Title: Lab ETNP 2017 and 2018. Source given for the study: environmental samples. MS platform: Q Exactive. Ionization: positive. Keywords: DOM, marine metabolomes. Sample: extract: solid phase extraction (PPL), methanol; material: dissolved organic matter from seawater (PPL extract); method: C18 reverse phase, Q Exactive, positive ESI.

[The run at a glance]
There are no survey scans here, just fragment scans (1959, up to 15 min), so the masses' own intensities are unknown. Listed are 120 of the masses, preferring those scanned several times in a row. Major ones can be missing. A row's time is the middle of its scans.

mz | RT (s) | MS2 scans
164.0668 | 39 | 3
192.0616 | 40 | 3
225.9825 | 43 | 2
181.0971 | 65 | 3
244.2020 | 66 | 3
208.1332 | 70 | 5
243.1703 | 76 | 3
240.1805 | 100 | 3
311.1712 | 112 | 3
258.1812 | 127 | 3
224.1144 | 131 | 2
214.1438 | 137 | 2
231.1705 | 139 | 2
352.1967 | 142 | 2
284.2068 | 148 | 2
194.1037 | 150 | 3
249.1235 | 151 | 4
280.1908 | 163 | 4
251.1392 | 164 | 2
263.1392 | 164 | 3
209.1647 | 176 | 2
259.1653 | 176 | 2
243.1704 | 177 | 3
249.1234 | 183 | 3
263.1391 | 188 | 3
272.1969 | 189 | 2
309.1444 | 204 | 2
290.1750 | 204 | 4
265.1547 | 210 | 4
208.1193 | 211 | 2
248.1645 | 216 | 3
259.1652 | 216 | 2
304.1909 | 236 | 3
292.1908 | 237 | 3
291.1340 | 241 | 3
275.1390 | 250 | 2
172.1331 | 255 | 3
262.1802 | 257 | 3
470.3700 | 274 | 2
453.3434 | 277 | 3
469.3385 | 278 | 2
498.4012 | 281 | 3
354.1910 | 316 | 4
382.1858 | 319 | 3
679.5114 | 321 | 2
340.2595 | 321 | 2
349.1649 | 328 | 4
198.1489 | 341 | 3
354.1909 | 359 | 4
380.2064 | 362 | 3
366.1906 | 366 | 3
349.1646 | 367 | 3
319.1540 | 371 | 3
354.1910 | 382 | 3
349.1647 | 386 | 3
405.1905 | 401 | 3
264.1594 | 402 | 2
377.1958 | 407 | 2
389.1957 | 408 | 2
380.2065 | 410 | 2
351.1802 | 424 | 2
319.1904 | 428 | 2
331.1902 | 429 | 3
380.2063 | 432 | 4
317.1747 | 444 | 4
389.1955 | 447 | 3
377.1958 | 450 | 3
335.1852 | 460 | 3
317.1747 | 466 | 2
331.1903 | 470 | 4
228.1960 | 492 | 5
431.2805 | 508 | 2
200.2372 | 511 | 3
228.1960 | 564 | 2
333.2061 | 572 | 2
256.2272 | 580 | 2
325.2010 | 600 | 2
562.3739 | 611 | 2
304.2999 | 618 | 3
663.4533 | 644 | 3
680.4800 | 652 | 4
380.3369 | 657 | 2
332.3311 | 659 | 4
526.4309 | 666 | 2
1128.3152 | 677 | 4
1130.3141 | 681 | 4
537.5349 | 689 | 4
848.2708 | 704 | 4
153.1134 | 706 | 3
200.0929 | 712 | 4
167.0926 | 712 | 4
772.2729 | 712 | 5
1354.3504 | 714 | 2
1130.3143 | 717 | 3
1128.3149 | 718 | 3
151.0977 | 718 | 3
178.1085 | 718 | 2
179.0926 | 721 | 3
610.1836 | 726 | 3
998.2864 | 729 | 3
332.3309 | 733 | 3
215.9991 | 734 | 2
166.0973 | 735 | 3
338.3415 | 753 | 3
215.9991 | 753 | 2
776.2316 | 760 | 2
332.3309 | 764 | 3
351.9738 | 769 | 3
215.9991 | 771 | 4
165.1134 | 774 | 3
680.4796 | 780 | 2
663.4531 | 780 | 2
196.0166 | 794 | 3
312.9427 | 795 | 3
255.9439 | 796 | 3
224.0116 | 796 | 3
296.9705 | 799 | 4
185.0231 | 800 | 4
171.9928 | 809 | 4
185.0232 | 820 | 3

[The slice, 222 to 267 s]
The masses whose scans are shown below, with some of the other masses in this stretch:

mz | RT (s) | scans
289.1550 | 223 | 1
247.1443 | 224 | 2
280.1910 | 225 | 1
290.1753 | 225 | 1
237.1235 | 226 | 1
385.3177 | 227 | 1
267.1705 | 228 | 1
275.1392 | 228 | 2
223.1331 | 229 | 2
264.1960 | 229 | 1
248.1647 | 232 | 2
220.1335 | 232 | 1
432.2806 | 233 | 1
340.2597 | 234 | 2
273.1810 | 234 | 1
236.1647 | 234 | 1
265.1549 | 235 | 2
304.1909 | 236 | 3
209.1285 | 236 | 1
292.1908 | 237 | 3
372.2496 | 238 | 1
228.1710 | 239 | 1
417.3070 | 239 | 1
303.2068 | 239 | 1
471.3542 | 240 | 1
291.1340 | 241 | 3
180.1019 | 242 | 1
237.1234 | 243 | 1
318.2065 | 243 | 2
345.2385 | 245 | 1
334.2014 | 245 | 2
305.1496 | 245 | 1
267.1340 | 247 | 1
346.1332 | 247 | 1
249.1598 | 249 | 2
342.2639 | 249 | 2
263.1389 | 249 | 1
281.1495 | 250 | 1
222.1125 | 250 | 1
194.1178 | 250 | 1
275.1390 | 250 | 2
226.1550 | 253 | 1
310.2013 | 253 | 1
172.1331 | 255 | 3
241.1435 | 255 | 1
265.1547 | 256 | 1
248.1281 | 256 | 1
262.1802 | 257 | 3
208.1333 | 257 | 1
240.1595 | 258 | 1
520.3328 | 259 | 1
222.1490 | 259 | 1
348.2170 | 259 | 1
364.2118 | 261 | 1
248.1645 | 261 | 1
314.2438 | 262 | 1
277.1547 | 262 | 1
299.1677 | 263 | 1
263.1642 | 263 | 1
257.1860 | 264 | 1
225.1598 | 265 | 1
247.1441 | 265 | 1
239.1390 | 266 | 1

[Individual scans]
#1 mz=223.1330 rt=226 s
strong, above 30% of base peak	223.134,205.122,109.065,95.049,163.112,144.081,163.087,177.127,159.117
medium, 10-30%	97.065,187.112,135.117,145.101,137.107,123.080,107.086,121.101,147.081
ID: Composition C13H19O3+; not identified further.
Assigned peaks:
m/z 223.134 C13H19O3+ precursor
m/z 205.122 C13H17O2+
m/z 187.112 C13H15O+
m/z 177.127 C12H17O+
m/z 163.112 C11H15O+
m/z 159.117 C12H15+
m/z 147.081 C10H11O+
m/z 145.101 C11H13+
m/z 135.117 C10H15+
m/z 123.080 C8H11O+
m/z 121.101 C9H13+
m/z 109.065 C7H9O+
m/z 107.086 C8H11+
m/z 97.065 C6H9O+
m/z 95.049 C6H7O+

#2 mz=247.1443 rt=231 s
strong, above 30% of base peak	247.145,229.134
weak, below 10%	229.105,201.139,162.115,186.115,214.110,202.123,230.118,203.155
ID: Composition C14H19N2O2+; not identified further.
Assigned peaks:
m/z 247.145 C14H19N2O2+ precursor
m/z 230.118 C14H16NO2+
m/z 229.134 C14H17N2O+
m/z 203.155 C13H19N2+
m/z 202.123 C13H16NO+
m/z 201.139 C13H17N2+

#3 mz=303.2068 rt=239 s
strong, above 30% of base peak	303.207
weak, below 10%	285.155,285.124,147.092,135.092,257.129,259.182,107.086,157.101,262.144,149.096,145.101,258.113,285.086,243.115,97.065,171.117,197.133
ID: Ion formula probably C18H27N2O2+. Another ion of the same compound would help confirm this.

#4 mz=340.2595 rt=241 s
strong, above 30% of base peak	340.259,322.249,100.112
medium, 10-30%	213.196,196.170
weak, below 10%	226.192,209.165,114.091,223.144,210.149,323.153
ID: C18H34N3O3+; most likely C18H33N3O3 as [M+H]+. No structure assigned.
Assigned peaks:
m/z 340.259 C18H34N3O3+ precursor
m/z 322.249 C18H32N3O2+
m/z 226.192 C12H24N3O+
m/z 223.144 C12H19N2O2+
m/z 213.196 C12H25N2O+
m/z 210.149 C12H20NO2+
m/z 209.165 C12H21N2O+
m/z 196.170 C12H22NO+
m/z 114.091 C6H12NO+
m/z 100.112 C6H14N+
Structure candidates for C18H33N3O3 [M+H]+, most likely first:
O=C1CCCCCNC(=O)CCCCC(=O)NCCCCCCN1 (in silico): 0.17
O=C1CCCCCNC(=O)CCCCCNC(=O)CCCCCN1: 0.12
none of these: 0.71

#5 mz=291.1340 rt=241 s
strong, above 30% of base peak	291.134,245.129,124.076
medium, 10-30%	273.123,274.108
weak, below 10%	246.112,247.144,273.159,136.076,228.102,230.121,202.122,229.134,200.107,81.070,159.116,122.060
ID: Composition C15H19N2O4+; not identified further.
Assigned peaks:
m/z 291.134 C15H19N2O4+ precursor
m/z 274.108 C15H16NO4+
m/z 273.123 C15H17N2O3+
m/z 247.144 C14H19N2O2+
m/z 246.112 C14H16NO3+
m/z 245.129 C14H17N2O2+
m/z 229.134 C14H17N2O+
m/z 228.102 C14H14NO2+
m/z 202.122 C13H16NO+
m/z 200.107 C13H14NO+
m/z 159.116 C12H15+
m/z 136.076 C8H10NO+
m/z 124.076 C7H10NO+
m/z 122.060 C7H8NO+
m/z 81.070 C6H9+

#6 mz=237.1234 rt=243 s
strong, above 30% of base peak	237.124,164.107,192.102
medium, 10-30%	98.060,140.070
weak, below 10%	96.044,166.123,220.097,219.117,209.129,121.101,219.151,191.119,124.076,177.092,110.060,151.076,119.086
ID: Composition C12H17N2O3+; not identified further.
Assigned peaks:
m/z 237.124 C12H17N2O3+ precursor
m/z 220.097 C12H14NO3+
m/z 209.129 C11H17N2O2+
m/z 192.102 C11H14NO2+
m/z 177.092 C11H13O2+
m/z 166.123 C10H16NO+
m/z 164.107 C10H14NO+
m/z 151.076 C9H11O2+
m/z 140.070 C7H10NO2+
m/z 124.076 C7H10NO+
m/z 121.101 C9H13+
m/z 119.086 C9H11+
m/z 110.060 C6H8NO+
m/z 98.060 C5H8NO+
m/z 96.044 C5H6NO+

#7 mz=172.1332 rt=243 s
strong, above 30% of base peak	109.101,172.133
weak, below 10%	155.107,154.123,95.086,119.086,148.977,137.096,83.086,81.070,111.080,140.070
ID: C9H18NO2+; most likely C9H14O2 as [M+NH4]+. No structure assigned.
Assigned peaks:
m/z 172.133 C9H18NO2+ precursor
m/z 155.107 C9H15O2+
m/z 154.123 C9H16NO+
m/z 137.096 C9H13O+
m/z 119.086 C9H11+
m/z 111.080 C7H11O+
m/z 109.101 C8H13+
m/z 95.086 C7H11+
m/z 83.086 C6H11+
m/z 81.070 C6H9+

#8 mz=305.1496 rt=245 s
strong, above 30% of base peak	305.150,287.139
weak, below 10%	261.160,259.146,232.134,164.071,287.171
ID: Ion formula probably C16H21N2O4+.
Assigned peaks:
m/z 305.150 C16H21N2O4+ precursor
m/z 287.139 C16H19N2O3+
m/z 261.160 C15H21N2O2+
m/z 232.134 C14H18NO2+
m/z 164.071 C9H10NO2+

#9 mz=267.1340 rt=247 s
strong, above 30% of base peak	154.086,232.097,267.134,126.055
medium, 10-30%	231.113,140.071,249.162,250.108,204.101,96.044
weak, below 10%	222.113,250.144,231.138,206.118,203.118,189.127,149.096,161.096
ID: Composition C13H19N2O4+; not identified further.
Assigned peaks:
m/z 267.134 C13H19N2O4+ precursor
m/z 250.108 C13H16NO4+
m/z 232.097 C13H14NO3+
m/z 231.113 C13H15N2O2+
m/z 222.113 C12H16NO3+
m/z 206.118 C12H16NO2+
m/z 204.101 C12H14NO2+
m/z 203.118 C12H15N2O+
m/z 161.096 C11H13O+
m/z 154.086 C8H12NO2+
m/z 149.096 C10H13O+
m/z 140.071 C7H10NO2+
m/z 126.055 C6H8NO2+
m/z 96.044 C5H6NO+

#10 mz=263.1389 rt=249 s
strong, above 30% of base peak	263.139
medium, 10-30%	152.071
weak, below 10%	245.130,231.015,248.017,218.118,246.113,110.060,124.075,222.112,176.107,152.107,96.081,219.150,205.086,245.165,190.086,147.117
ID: Composition C14H19N2O3+; not identified further.
Assigned peaks:
m/z 263.139 C14H19N2O3+ precursor
m/z 246.113 C14H16NO3+
m/z 222.112 C12H16NO3+
m/z 219.150 C13H19N2O+
m/z 218.118 C13H16NO2+
m/z 205.086 C12H13O3+
m/z 190.086 C11H12NO2+
m/z 176.107 C11H14NO+
m/z 152.107 C9H14NO+
m/z 152.071 C8H10NO2+
m/z 147.117 C11H15+
m/z 124.075 C7H10NO+
m/z 110.060 C6H8NO+
m/z 96.081 C6H10N+

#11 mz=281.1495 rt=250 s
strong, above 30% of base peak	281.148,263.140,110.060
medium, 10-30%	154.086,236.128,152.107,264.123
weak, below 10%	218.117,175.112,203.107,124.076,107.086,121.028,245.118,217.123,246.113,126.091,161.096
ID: Composition C14H21N2O4+; not identified further.
Assigned peaks:
m/z 281.148 C14H21N2O4+ precursor
m/z 264.123 C14H18NO4+
m/z 263.140 C14H19N2O3+
m/z 246.113 C14H16NO3+
m/z 236.128 C13H18NO3+
m/z 218.117 C13H16NO2+
m/z 203.107 C13H15O2+
m/z 175.112 C12H15O+
m/z 161.096 C11H13O+
m/z 154.086 C8H12NO2+
m/z 152.107 C9H14NO+
m/z 126.091 C7H12NO+
m/z 124.076 C7H10NO+
m/z 121.028 C7H5O2+
m/z 110.060 C6H8NO+
m/z 107.086 C8H11+

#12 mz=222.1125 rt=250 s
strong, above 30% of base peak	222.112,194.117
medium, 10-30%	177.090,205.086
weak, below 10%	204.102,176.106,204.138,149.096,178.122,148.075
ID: Composition C12H16NO3+; not identified further.
Assigned peaks:
m/z 222.112 C12H16NO3+ precursor
m/z 205.086 C12H13O3+
m/z 204.102 C12H14NO2+
m/z 194.117 C11H16NO2+
m/z 178.122 C11H16NO+
m/z 177.090 C11H13O2+
m/z 176.106 C11H14NO+
m/z 149.096 C10H13O+
m/z 148.075 C9H10NO+

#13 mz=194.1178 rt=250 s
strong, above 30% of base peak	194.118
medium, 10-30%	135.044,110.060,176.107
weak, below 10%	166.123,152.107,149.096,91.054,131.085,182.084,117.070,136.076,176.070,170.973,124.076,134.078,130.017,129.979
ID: Composition C11H16NO2+; not identified further.
Assigned peaks:
m/z 194.118 C11H16NO2+ precursor
m/z 176.107 C11H14NO+
m/z 166.123 C10H16NO+
m/z 152.107 C9H14NO+
m/z 149.096 C10H13O+
m/z 136.076 C8H10NO+
m/z 135.044 C8H7O2+
m/z 131.085 C10H11+
m/z 124.076 C7H10NO+
m/z 117.070 C9H9+
m/z 110.060 C6H8NO+
m/z 91.054 C7H7+

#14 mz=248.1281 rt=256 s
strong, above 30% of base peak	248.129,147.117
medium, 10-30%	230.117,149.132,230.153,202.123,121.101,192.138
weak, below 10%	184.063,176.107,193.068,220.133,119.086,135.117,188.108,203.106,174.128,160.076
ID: Composition C14H18NO3+; not identified further.
Assigned peaks:
m/z 248.129 C14H18NO3+ precursor
m/z 230.117 C14H16NO2+
m/z 220.133 C13H18NO2+
m/z 203.106 C13H15O2+
m/z 202.123 C13H16NO+
m/z 192.138 C12H18NO+
m/z 188.108 C12H14NO+
m/z 176.107 C11H14NO+
m/z 174.128 C12H16N+
m/z 160.076 C10H10NO+
m/z 149.132 C11H17+
m/z 147.117 C11H15+
m/z 135.117 C10H15+
m/z 121.101 C9H13+
m/z 119.086 C9H11+

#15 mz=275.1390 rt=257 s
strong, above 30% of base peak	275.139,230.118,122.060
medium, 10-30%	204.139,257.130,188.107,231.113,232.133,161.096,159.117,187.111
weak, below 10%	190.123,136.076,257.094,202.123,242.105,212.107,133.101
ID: Composition C15H19N2O3+; not identified further.
Assigned peaks:
m/z 275.139 C15H19N2O3+ precursor
m/z 242.105 C14H14N2O2+•
m/z 232.133 C14H18NO2+
m/z 231.113 C13H15N2O2+
m/z 230.118 C14H16NO2+
m/z 212.107 C14H14NO+
m/z 204.139 C13H18NO+
m/z 202.123 C13H16NO+
m/z 190.123 C12H16NO+
m/z 188.107 C12H14NO+
m/z 187.111 C13H15O+
m/z 161.096 C11H13O+
m/z 159.117 C12H15+
m/z 136.076 C8H10NO+
m/z 133.101 C10H13+
m/z 122.060 C7H8NO+

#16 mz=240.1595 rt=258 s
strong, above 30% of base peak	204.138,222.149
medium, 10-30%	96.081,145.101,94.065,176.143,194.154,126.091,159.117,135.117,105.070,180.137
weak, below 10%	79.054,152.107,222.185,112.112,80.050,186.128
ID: C13H22NO3+; most likely C13H21NO3 as [M+H]+. No structure assigned.
Assigned peaks:
m/z 222.149 C13H20NO2+
m/z 204.138 C13H18NO+
m/z 194.154 C12H20NO+
m/z 186.128 C13H16N+
m/z 176.143 C12H18N+
m/z 159.117 C12H15+
m/z 152.107 C9H14NO+
m/z 145.101 C11H13+
m/z 135.117 C10H15+
m/z 126.091 C7H12NO+
m/z 112.112 C7H14N+
m/z 105.070 C8H9+
m/z 96.081 C6H10N+
m/z 94.065 C6H8N+
m/z 80.050 C5H6N+
m/z 79.054 C6H7+

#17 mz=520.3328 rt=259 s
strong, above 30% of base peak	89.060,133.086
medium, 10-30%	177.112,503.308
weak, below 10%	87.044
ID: [M+NH4]+ of undecaethylene glycol (C22H46O12); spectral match. O(CCO)CCOCCOCCOCCOCCOCCOCCOCCOCCOCCO.
Assigned peaks:
m/z 503.308 C22H47O12+
m/z 177.112 C8H17O4+
m/z 133.086 C6H13O3+
m/z 89.060 C4H9O2+
m/z 87.044 C4H7O2+

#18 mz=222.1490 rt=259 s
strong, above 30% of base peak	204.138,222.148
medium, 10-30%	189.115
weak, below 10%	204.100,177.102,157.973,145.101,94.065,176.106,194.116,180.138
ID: Appears at about the same time as scan 16, and the two masses fit one molecule, C13H21NO3, as [M+H]+ there and [M+H-H2O]+ here. The ion is then C13H20NO2+.
Assigned peaks:
m/z 222.148 C13H20NO2+ precursor
m/z 204.138 C13H18NO+
m/z 189.115 C12H15NO+•
m/z 180.138 C11H18NO+
m/z 176.106 C11H14NO+
m/z 145.101 C11H13+
m/z 94.065 C6H8N+

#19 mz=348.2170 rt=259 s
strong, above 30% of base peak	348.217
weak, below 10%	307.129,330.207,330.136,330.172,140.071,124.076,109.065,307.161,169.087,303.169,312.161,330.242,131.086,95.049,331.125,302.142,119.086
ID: Ion formula probably C20H30NO4+.
Assigned peaks:
m/z 348.217 C20H30NO4+ precursor
m/z 330.207 C20H28NO3+
m/z 140.071 C7H10NO2+
m/z 131.086 C10H11+
m/z 124.076 C7H10NO+
m/z 119.086 C9H11+
m/z 109.065 C7H9O+
m/z 95.049 C6H7O+

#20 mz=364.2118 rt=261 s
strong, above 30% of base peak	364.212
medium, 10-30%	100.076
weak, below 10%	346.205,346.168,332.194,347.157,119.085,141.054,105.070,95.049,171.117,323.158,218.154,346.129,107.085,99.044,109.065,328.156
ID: Composition C20H30NO5+; not identified further.
Assigned peaks:
m/z 364.212 C20H30NO5+ precursor
m/z 218.154 C14H20NO+
m/z 171.117 C13H15+
m/z 141.054 C7H9O3+
m/z 119.085 C9H11+
m/z 109.065 C7H9O+
m/z 107.085 C8H11+
m/z 105.070 C8H9+
m/z 100.076 C5H10NO+
m/z 99.044 C5H7O2+
m/z 95.049 C6H7O+

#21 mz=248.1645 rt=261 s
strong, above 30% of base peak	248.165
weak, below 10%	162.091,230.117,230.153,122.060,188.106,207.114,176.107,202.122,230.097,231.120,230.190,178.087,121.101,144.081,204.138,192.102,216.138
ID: Composition C15H22NO2+; not identified further.
Assigned peaks:
m/z 248.165 C15H22NO2+ precursor
m/z 216.138 C14H18NO+
m/z 204.138 C13H18NO+
m/z 202.122 C13H16NO+
m/z 192.102 C11H14NO2+
m/z 188.106 C12H14NO+
m/z 178.087 C10H12NO2+
m/z 176.107 C11H14NO+
m/z 162.091 C10H12NO+
m/z 144.081 C10H10N+
m/z 122.060 C7H8NO+
m/z 121.101 C9H13+

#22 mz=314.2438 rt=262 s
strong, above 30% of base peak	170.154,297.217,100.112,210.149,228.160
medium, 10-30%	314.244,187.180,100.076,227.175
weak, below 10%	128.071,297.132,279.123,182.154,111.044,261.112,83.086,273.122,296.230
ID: C16H32N3O3+; most likely C16H31N3O3 as [M+H]+. No structure assigned.
Assigned peaks:
m/z 314.244 C16H32N3O3+ precursor
m/z 297.217 C16H29N2O3+
m/z 228.160 C12H22NO3+
m/z 227.175 C12H23N2O2+
m/z 210.149 C12H20NO2+
m/z 187.180 C10H23N2O+
m/z 182.154 C11H20NO+
m/z 170.154 C10H20NO+
m/z 128.071 C6H10NO2+
m/z 111.044 C6H7O2+
m/z 100.112 C6H14N+
m/z 100.076 C5H10NO+
m/z 83.086 C6H11+

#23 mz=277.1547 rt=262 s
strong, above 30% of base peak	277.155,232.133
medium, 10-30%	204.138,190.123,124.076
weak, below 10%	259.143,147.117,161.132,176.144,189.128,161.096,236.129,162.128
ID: C15H21N2O3+; most likely C15H20N2O3 as [M+H]+. No structure assigned.
Assigned peaks:
m/z 277.155 C15H21N2O3+ precursor
m/z 236.129 C13H18NO3+
m/z 232.133 C14H18NO2+
m/z 204.138 C13H18NO+
m/z 190.123 C12H16NO+
m/z 189.128 C13H17O+
m/z 176.144 C12H18N+
m/z 162.128 C11H16N+
m/z 161.132 C12H17+
m/z 161.096 C11H13O+
m/z 147.117 C11H15+
m/z 124.076 C7H10NO+

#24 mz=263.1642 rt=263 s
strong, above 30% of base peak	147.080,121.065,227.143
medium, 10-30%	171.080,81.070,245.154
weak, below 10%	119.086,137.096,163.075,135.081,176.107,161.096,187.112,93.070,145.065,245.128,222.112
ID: Composition C16H23O3+; not identified further.
Assigned peaks:
m/z 245.154 C16H21O2+
m/z 227.143 C16H19O+
m/z 187.112 C13H15O+
m/z 163.075 C10H11O2+
m/z 161.096 C11H13O+
m/z 147.080 C10H11O+
m/z 145.065 C10H9O+
m/z 137.096 C9H13O+
m/z 135.081 C9H11O+
m/z 121.065 C8H9O+
m/z 119.086 C9H11+
m/z 93.070 C7H9+
m/z 81.070 C6H9+

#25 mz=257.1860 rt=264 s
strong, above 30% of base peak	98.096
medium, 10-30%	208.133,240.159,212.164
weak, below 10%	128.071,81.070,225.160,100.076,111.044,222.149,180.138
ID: C13H25N2O3+; most likely C13H24N2O3 as [M+H]+. No structure assigned.
Assigned peaks:
m/z 240.159 C13H22NO3+
m/z 225.160 C12H21N2O2+
m/z 222.149 C13H20NO2+
m/z 212.164 C12H22NO2+
m/z 208.133 C12H18NO2+
m/z 180.138 C11H18NO+
m/z 128.071 C6H10NO2+
m/z 111.044 C6H7O2+
m/z 100.076 C5H10NO+
m/z 98.096 C6H12N+
m/z 81.070 C6H9+

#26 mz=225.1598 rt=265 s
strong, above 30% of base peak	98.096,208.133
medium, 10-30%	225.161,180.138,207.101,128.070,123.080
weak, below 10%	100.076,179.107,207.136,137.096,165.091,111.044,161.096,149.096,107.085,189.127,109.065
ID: Composition C12H21N2O2+; not identified further.
Assigned peaks:
m/z 225.161 C12H21N2O2+ precursor
m/z 208.133 C12H18NO2+
m/z 180.138 C11H18NO+
m/z 179.107 C11H15O2+
m/z 165.091 C10H13O2+
m/z 161.096 C11H13O+
m/z 149.096 C10H13O+
m/z 137.096 C9H13O+
m/z 128.070 C6H10NO2+
m/z 123.080 C8H11O+
m/z 111.044 C6H7O2+
m/z 109.065 C7H9O+
m/z 107.085 C8H11+
m/z 100.076 C5H10NO+
m/z 98.096 C6H12N+

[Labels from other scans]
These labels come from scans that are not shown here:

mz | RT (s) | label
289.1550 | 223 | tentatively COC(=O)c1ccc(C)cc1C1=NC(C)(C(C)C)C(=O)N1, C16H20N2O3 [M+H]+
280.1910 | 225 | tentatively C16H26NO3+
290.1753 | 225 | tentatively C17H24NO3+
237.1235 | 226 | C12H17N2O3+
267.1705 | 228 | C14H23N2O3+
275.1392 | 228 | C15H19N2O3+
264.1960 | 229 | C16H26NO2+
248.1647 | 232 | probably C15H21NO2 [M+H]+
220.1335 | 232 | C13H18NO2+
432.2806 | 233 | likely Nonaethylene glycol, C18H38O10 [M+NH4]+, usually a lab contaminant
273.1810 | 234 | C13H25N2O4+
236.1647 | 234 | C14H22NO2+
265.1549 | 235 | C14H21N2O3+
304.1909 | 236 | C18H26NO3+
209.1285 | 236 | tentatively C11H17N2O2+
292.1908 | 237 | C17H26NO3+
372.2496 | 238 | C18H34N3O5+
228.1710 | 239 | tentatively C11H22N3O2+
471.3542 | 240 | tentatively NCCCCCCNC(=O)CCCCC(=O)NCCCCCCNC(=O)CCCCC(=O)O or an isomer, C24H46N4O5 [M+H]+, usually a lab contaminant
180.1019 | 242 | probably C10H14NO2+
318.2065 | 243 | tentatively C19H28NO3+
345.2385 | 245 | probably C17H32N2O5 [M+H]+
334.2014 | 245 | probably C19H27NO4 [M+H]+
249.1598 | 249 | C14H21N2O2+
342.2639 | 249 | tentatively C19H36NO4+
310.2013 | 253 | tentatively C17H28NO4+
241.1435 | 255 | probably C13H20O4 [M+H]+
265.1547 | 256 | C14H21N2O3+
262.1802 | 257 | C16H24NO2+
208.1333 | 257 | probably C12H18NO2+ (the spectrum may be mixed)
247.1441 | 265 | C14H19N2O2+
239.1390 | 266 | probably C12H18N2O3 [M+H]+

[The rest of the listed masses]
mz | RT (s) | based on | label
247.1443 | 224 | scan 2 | C14H19N2O2+
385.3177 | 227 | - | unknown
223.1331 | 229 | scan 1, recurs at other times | C13H19O3+ (perhaps background, or a peak's tail)
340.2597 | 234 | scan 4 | probably C18H33N3O3 [M+H]+
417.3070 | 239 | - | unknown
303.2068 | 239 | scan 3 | tentatively C18H27N2O2+
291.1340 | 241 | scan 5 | C15H19N2O4+
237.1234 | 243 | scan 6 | C12H17N2O3+
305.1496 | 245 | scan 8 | tentatively C16H21N2O4+
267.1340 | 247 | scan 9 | C13H19N2O4+
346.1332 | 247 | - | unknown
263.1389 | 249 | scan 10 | C14H19N2O3+
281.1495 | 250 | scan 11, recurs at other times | C14H21N2O4+ (perhaps background, or a peak's tail)
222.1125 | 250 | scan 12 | C12H16NO3+
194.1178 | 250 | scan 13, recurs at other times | C11H16NO2+ (perhaps background, or a peak's tail)
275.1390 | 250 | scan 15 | C15H19N2O3+
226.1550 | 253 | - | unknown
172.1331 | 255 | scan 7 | probably C9H14O2 [M+NH4]+
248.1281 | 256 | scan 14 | C14H18NO3+
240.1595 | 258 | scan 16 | probably C13H21NO3 [M+H]+
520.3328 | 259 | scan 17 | putatively undecaethylene glycol, C22H46O12 [M+NH4]+, usually a lab contaminant
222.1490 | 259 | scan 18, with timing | probably [M+H-H2O]+ of the molecule that gives 240.1595 (C13H21NO3)
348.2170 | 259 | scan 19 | tentatively C20H30NO4+
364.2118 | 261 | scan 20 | C20H30NO5+
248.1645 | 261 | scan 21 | C15H22NO2+
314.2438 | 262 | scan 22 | probably C16H31N3O3 [M+H]+
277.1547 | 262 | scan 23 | probably C15H20N2O3 [M+H]+
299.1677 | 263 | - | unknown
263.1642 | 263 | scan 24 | C16H23O3+
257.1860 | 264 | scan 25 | probably C13H24N2O3 [M+H]+
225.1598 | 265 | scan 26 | C12H21N2O2+

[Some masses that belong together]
- At 258 s, 2 masses probably come from one molecule, C13H21NO3: 240.1595 [M+H]+ and 222.1490 [M+H-H2O]+.